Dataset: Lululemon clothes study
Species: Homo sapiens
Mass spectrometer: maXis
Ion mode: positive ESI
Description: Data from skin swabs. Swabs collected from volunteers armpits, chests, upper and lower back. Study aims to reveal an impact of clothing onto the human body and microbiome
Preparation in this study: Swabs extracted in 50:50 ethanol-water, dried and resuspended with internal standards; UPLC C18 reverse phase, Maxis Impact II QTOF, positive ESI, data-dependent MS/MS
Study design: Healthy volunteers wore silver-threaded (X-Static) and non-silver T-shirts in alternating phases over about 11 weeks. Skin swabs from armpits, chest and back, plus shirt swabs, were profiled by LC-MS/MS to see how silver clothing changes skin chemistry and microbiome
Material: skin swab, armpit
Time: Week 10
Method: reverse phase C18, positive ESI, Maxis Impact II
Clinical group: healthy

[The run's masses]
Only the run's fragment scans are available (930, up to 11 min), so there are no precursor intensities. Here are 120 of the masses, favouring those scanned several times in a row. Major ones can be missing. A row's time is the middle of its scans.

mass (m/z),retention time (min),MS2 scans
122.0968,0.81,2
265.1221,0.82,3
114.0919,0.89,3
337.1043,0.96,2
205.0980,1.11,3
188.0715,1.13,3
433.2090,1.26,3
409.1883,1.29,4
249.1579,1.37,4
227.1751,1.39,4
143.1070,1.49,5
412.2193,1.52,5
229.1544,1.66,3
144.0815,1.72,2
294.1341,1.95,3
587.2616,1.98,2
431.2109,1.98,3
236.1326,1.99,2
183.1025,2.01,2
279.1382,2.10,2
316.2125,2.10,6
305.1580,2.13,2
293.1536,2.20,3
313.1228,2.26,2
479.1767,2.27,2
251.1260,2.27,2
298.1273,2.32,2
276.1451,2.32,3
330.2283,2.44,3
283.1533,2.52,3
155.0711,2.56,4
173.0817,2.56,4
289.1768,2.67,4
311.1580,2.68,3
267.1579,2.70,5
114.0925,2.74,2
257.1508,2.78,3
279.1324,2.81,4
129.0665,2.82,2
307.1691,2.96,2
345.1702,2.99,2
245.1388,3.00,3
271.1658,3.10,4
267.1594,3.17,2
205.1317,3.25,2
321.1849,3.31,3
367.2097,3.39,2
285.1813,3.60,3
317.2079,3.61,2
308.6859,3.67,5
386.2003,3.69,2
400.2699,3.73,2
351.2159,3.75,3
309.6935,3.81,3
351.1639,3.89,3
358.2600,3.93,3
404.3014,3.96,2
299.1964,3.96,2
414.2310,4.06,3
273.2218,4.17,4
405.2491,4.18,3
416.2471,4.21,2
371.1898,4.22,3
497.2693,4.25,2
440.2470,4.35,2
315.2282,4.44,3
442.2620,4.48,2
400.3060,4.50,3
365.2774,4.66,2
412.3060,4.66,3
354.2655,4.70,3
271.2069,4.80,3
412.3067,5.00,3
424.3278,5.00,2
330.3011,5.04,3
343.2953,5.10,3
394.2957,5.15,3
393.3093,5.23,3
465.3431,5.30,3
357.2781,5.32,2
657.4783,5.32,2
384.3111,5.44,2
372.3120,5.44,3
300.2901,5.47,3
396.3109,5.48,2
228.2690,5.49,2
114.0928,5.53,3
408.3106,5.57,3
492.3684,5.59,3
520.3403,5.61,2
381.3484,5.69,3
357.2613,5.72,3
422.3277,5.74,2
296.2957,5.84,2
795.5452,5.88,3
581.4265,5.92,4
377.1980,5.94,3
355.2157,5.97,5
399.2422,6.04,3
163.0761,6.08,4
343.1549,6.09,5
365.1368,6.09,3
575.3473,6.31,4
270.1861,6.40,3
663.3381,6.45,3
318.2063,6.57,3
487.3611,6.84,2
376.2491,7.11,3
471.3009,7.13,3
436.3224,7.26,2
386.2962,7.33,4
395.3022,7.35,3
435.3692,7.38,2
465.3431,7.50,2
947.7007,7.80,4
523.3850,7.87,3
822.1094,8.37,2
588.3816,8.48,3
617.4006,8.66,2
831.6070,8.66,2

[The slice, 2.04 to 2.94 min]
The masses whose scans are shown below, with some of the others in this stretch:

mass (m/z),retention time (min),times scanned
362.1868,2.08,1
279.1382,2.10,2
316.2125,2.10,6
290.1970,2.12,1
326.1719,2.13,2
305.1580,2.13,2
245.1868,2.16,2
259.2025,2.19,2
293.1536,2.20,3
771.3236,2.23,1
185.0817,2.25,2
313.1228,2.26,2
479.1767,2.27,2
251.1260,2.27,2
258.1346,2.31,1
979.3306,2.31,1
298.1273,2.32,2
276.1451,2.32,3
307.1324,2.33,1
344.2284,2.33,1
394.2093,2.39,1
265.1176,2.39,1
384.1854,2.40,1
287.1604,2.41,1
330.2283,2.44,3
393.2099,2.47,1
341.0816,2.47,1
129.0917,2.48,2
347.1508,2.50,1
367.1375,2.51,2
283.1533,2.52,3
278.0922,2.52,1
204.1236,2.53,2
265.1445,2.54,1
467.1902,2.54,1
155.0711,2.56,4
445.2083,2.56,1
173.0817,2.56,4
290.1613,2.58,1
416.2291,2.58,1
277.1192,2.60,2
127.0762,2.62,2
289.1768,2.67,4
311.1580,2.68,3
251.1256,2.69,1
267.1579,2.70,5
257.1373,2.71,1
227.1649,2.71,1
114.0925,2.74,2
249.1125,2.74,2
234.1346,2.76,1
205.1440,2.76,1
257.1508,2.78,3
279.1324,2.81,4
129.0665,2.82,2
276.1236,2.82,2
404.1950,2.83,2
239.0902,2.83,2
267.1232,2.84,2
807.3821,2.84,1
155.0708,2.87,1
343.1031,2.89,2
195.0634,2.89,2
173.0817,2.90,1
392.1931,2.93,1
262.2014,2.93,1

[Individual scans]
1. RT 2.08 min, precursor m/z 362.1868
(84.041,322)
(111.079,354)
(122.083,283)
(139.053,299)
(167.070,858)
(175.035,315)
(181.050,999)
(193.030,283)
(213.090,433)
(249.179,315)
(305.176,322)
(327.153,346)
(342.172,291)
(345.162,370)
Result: Formula candidates: C17H29N3NaO2S+, score 0.09. Losses from the precursor: NH3 to 345.162, H2O + NH3 to 327.153.

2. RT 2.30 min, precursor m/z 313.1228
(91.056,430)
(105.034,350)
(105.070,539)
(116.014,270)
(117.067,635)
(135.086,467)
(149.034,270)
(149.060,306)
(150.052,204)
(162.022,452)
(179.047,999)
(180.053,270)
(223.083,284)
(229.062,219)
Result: C14H21N2O4S+; most likely C14H20N2O4S as [M+H]+. No structure assigned. (p = 0.91) Class: Carboxylic acids and derivatives. A better scan would help confirm this.

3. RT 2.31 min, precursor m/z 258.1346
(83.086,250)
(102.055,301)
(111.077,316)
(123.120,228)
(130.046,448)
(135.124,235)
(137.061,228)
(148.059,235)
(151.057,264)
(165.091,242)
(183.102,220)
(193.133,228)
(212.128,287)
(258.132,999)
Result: Ion formula C12H20NO5+; adduct and structure open. A better scan would help confirm this.

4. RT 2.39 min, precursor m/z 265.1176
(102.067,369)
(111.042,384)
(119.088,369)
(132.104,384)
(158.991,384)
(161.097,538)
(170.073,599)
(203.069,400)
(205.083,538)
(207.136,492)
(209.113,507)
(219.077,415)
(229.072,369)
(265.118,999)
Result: Ion formula C11H18N2NaO4+; adduct and structure open. Another ion of the same compound would help confirm this.

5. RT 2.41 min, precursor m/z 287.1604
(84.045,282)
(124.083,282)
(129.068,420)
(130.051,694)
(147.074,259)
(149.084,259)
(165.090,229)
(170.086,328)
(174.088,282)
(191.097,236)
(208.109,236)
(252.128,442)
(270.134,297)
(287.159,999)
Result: Ion formula C13H23N2O5+; adduct and structure open. A better scan would help confirm this.

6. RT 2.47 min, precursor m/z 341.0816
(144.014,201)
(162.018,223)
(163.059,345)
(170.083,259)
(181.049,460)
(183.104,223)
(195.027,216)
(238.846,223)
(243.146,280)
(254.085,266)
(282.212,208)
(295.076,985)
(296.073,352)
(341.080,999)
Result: Losses from the precursor: CH2O2 to 295.076, C6H10O4 to 195.027.

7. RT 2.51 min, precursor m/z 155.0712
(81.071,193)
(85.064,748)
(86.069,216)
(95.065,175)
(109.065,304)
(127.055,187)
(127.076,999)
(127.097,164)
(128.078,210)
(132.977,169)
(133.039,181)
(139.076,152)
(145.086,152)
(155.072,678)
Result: Formula candidates: C8H11O3+, score 0.61. If right, neutral C8H10O3, [M+H]+. Assuming C8H11O3+: assigned product ions: 127.076 C7H11O2+, 109.065 C7H9O+, 85.064 C5H9O+, 81.071 C6H9+. Losses from the precursor: CO to 127.076, CH2O2 to 109.065, C2H2O3 to 81.071.

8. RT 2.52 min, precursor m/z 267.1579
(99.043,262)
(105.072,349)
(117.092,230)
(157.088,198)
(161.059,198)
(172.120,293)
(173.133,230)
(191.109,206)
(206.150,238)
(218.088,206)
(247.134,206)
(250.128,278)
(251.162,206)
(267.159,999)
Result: Ion formula probably C15H23O4+. A better scan would help confirm this.

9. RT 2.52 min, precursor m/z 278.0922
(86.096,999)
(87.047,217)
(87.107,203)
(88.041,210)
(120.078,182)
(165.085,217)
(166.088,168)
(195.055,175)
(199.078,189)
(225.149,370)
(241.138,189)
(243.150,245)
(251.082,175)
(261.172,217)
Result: Losses from the precursor: HCN to 251.082. Low-mass fragments fit 88.041 C3H6NO2+, 86.096 C5H12N+. Often a marker: 86.096 (leucine or isoleucine immonium); isomers are possible.

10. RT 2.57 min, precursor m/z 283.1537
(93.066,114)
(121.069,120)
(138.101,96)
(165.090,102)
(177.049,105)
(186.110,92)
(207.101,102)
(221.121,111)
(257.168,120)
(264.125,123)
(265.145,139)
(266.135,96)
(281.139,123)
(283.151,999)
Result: Assigned product ions: 265.145 C15H21O4+, 165.090 C10H13O2+. Ion formula probably C15H23O5+.

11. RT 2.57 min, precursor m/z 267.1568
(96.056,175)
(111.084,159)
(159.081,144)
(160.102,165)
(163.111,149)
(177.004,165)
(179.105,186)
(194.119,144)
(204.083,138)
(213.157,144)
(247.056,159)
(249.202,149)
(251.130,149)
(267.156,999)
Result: Ion formula probably C15H23O4+. A better scan would help confirm this. Much of the strong signal is not assigned to this ion.

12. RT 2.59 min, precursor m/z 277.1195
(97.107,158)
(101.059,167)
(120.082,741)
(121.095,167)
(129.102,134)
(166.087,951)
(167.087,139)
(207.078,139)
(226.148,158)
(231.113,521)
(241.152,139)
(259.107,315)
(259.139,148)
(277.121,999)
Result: Fragment formulas: 231.113 C13H15N2O2+, 166.087 C9H12NO2+, 120.082 C8H10N+. C14H17N2O4+; most likely C14H16N2O4 as [M+H]+. No structure assigned. (p = 0.79) Class: Carboxylic acids and derivatives.

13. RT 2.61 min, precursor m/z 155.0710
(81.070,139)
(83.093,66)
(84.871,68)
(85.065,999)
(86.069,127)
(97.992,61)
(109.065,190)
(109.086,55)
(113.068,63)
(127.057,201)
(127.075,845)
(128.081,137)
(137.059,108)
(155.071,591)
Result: Ion formula C8H11O3+; adduct and structure open. A better scan would help confirm this. (p = 0.97)

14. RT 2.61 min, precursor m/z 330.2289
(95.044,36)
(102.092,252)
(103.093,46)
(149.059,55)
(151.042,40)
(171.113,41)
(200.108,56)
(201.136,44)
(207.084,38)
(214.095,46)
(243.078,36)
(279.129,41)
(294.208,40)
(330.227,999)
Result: Ion formula C17H32NO5+; adduct and structure open. A better scan would help confirm this.

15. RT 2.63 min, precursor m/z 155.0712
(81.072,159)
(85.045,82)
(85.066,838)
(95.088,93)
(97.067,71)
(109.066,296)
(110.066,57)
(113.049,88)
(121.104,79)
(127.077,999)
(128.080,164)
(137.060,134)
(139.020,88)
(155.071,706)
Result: Ion formula C8H11O3+; adduct and structure open. A better scan would help confirm this. (p = 0.96)

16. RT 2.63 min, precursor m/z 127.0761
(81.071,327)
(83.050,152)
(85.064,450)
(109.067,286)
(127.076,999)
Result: C7H11O2+; most likely C7H10O2 as [M+H]+. No structure assigned. (p = 0.72). Class: Organooxygen compounds. A better scan would help confirm this.
Ranked candidates for C7H10O2 [M+H]+:
42% 5-methylhex-4-ene-2,3-dione, CC(=O)C(=O)C=C(C)C
11% 3-methylhex-3-ene-2,5-dione, CC(=O)C=C(C)C(C)=O
4% hept-3-ene-2,6-dione, CC(=O)C=CCC(C)=O
43% other

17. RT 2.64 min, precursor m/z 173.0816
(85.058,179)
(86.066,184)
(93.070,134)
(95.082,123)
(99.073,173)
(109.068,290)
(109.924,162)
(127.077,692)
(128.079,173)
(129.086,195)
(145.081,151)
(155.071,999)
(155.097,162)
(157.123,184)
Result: Fragments: 155.071 C8H11O3+, 127.077 C7H11O2+, 93.070 C7H9+. C8H13O4+; most likely C8H12O4 as [M+H]+. No structure assigned.

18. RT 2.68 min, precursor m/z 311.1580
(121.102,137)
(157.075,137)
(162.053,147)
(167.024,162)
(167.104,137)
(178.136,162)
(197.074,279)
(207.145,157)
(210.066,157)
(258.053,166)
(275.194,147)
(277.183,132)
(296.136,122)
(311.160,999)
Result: Ion formula C13H24N2NaO5+; adduct and structure open. Another ion of the same compound would help confirm this.

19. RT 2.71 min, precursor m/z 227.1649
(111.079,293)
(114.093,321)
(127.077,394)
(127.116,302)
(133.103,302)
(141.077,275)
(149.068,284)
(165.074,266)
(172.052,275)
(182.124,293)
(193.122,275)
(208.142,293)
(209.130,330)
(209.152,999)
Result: Assigned product ions: 209.152 C13H21O2+, 127.077 C7H11O2+, 111.079 C7H11O+. Ion formula probably C13H23O3+. Much of the strong signal is not assigned to this ion.

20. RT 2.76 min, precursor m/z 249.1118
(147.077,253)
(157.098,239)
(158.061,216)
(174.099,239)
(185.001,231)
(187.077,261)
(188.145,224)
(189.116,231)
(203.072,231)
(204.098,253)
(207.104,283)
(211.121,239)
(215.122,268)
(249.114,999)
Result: Ion formula probably C14H17O4+. A better scan would help confirm this. Much of the strong signal is not assigned to this ion.

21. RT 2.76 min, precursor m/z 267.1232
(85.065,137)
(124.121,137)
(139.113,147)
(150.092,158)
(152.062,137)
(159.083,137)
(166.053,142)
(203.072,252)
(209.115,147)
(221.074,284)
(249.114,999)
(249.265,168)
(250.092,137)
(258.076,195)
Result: Ion formula probably C14H19O5+. A better scan would help confirm this.

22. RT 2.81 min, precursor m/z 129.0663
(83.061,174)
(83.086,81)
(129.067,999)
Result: C5H9N2O2+; most likely C5H8N2O2 as [M+H]+. No structure assigned. A better scan would help confirm this. (p = 0.83)

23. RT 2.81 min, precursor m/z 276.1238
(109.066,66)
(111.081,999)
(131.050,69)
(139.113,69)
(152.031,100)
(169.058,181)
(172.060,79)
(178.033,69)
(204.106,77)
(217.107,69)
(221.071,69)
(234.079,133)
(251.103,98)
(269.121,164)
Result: Losses from the precursor: C3H6 to 234.079.

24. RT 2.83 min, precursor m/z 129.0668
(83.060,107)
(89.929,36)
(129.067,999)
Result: Ion formula C5H9N2O2+; adduct and structure open. (p = 0.94) Class: Carboxylic acids and derivatives. A better scan would help confirm this.

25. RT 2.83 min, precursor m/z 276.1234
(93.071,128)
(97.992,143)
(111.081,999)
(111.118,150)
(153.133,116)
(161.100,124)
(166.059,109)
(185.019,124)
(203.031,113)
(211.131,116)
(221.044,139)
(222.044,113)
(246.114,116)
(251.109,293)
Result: Losses from the precursor: CH2O to 246.114. Low-mass fragments fit 111.118 C8H15+, 93.071 C7H9+.

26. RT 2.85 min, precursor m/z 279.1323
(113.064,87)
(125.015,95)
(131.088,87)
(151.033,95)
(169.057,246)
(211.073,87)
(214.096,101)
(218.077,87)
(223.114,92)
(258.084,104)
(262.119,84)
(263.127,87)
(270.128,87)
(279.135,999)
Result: Ion formula probably C12H20N2NaO4+. A better scan would help confirm this.

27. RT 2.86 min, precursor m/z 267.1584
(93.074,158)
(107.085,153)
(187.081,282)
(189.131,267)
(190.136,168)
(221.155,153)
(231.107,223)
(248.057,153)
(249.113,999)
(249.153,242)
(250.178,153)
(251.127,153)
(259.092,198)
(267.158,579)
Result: Fragments: 251.127 C14H19O4+, 221.155 C14H21O2+, 107.085 C8H11+. Ion formula probably C15H23O4+. Much of the strong signal is not assigned to this ion.

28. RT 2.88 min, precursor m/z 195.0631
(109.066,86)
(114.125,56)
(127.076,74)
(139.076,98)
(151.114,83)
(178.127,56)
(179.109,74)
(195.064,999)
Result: Ion formula C8H12NaO4+; adduct and structure open. Another ion of the same compound would help confirm this.

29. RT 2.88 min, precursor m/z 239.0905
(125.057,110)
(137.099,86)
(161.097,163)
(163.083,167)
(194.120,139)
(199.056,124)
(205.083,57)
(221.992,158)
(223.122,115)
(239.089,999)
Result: Ion formula probably C10H16NaO5+. Another ion of the same compound would help confirm this.

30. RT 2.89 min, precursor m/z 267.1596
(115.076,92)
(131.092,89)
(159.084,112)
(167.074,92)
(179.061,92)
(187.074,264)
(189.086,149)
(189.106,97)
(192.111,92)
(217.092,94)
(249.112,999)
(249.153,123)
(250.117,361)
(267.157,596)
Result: Ion formula probably C15H23O4+. A better scan would help confirm this. Much of the strong signal is not assigned to this ion.

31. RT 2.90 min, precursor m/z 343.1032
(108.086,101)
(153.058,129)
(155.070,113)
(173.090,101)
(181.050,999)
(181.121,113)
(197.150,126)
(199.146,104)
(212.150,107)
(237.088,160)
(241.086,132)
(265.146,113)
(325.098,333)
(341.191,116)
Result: Ion formula probably C15H19O9+. A better scan would help confirm this.

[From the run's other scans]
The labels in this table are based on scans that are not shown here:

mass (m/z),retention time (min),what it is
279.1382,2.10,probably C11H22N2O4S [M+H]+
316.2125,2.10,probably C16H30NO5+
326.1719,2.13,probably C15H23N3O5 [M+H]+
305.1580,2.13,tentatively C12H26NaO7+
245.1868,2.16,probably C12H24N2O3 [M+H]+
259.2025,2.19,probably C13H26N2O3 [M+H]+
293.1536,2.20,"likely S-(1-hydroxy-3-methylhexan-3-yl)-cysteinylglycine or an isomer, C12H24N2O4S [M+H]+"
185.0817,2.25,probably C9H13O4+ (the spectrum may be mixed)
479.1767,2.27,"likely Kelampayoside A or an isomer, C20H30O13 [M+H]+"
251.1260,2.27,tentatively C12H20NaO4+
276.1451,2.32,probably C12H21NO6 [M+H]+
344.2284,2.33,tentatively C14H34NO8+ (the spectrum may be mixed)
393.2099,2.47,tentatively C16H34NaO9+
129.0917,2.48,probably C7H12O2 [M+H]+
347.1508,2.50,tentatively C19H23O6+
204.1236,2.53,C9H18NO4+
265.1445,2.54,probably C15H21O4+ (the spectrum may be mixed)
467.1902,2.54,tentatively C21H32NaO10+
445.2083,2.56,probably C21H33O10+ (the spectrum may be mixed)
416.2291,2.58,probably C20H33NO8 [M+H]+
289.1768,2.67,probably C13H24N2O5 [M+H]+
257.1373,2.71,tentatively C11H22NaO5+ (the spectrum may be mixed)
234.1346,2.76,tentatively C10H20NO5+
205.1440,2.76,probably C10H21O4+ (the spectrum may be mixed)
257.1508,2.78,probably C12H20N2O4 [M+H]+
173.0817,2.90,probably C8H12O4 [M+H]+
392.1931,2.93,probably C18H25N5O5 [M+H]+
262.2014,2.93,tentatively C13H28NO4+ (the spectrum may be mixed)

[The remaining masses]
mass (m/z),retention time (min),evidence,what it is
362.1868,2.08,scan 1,no label
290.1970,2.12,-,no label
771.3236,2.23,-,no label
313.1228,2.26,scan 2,probably C14H20N2O4S [M+H]+
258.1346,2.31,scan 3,probably C12H20NO5+
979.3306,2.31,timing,probably [2M+Na]+ of the molecule that gives 479.1767 (likely Kelampayoside A or an isomer)
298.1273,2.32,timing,probably [M+Na]+ of the molecule that gives 276.1451 (C12H21NO6)
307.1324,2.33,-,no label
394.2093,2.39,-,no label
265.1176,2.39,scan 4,probably C11H18N2NaO4+
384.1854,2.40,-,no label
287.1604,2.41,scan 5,probably C13H23N2O5+
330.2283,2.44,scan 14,probably C17H32NO5+
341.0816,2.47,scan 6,no label
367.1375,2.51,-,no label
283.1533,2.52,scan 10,tentatively C15H23O5+
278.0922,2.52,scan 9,no label
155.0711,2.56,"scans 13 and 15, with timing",probably [M+H-H2O]+ of the molecule that gives 173.0817 (C8H12O4)
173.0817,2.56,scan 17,probably C8H12O4 [M+H]+
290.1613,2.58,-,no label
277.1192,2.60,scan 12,probably C14H16N2O4 [M+H]+
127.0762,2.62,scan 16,probably C7H10O2 [M+H]+
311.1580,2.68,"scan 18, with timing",probably [M+Na]+ of the molecule that gives 289.1768 (C13H24N2O5)
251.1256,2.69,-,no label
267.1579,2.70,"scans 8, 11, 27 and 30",tentatively C15H23O4+
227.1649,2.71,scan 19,tentatively C13H23O3+ (the spectrum may be mixed)
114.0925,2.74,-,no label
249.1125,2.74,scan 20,tentatively C14H17O4+ (the spectrum may be mixed)
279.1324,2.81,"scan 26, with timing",probably [M+Na]+ of the molecule that gives 257.1508 (C12H20N2O4)
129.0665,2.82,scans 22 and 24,probably C5H8N2O2 [M+H]+
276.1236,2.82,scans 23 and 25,no label
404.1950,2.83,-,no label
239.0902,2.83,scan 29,tentatively C10H16NaO5+
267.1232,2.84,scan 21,tentatively C14H19O5+
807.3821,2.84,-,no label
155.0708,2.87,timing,probably [M+H-H2O]+ of the molecule that gives 173.0817 (C8H12O4)
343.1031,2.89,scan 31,tentatively C15H19O9+
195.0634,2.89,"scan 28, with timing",probably [M+Na]+ of the molecule that gives 173.0817 (C8H12O4)

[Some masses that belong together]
- At 2.27 min, 2 masses probably come from one molecule, likely Kelampayoside A or an isomer (C20H30O13): 479.1767 [M+H]+ and 979.3306 [2M+Na]+.
- At 2.32 min, 2 masses probably come from one molecule, C12H21NO6: 276.1451 [M+H]+ and 298.1273 [M+Na]+.
- At 2.56 min, 2 masses probably come from one molecule, C8H12O4: 173.0817 [M+H]+ and 155.0711 [M+H-H2O]+.
- At 2.67 min, 2 masses probably come from one molecule, C13H24N2O5: 289.1768 [M+H]+ and 311.1580 [M+Na]+.
- At 2.78 min, 2 masses probably come from one molecule, C12H20N2O4: 257.1508 [M+H]+ and 279.1324 [M+Na]+.
- At 2.90 min, 3 masses probably come from one molecule, C8H12O4: 173.0817 [M+H]+, 195.0634 [M+Na]+ and 155.0708 [M+H-H2O]+.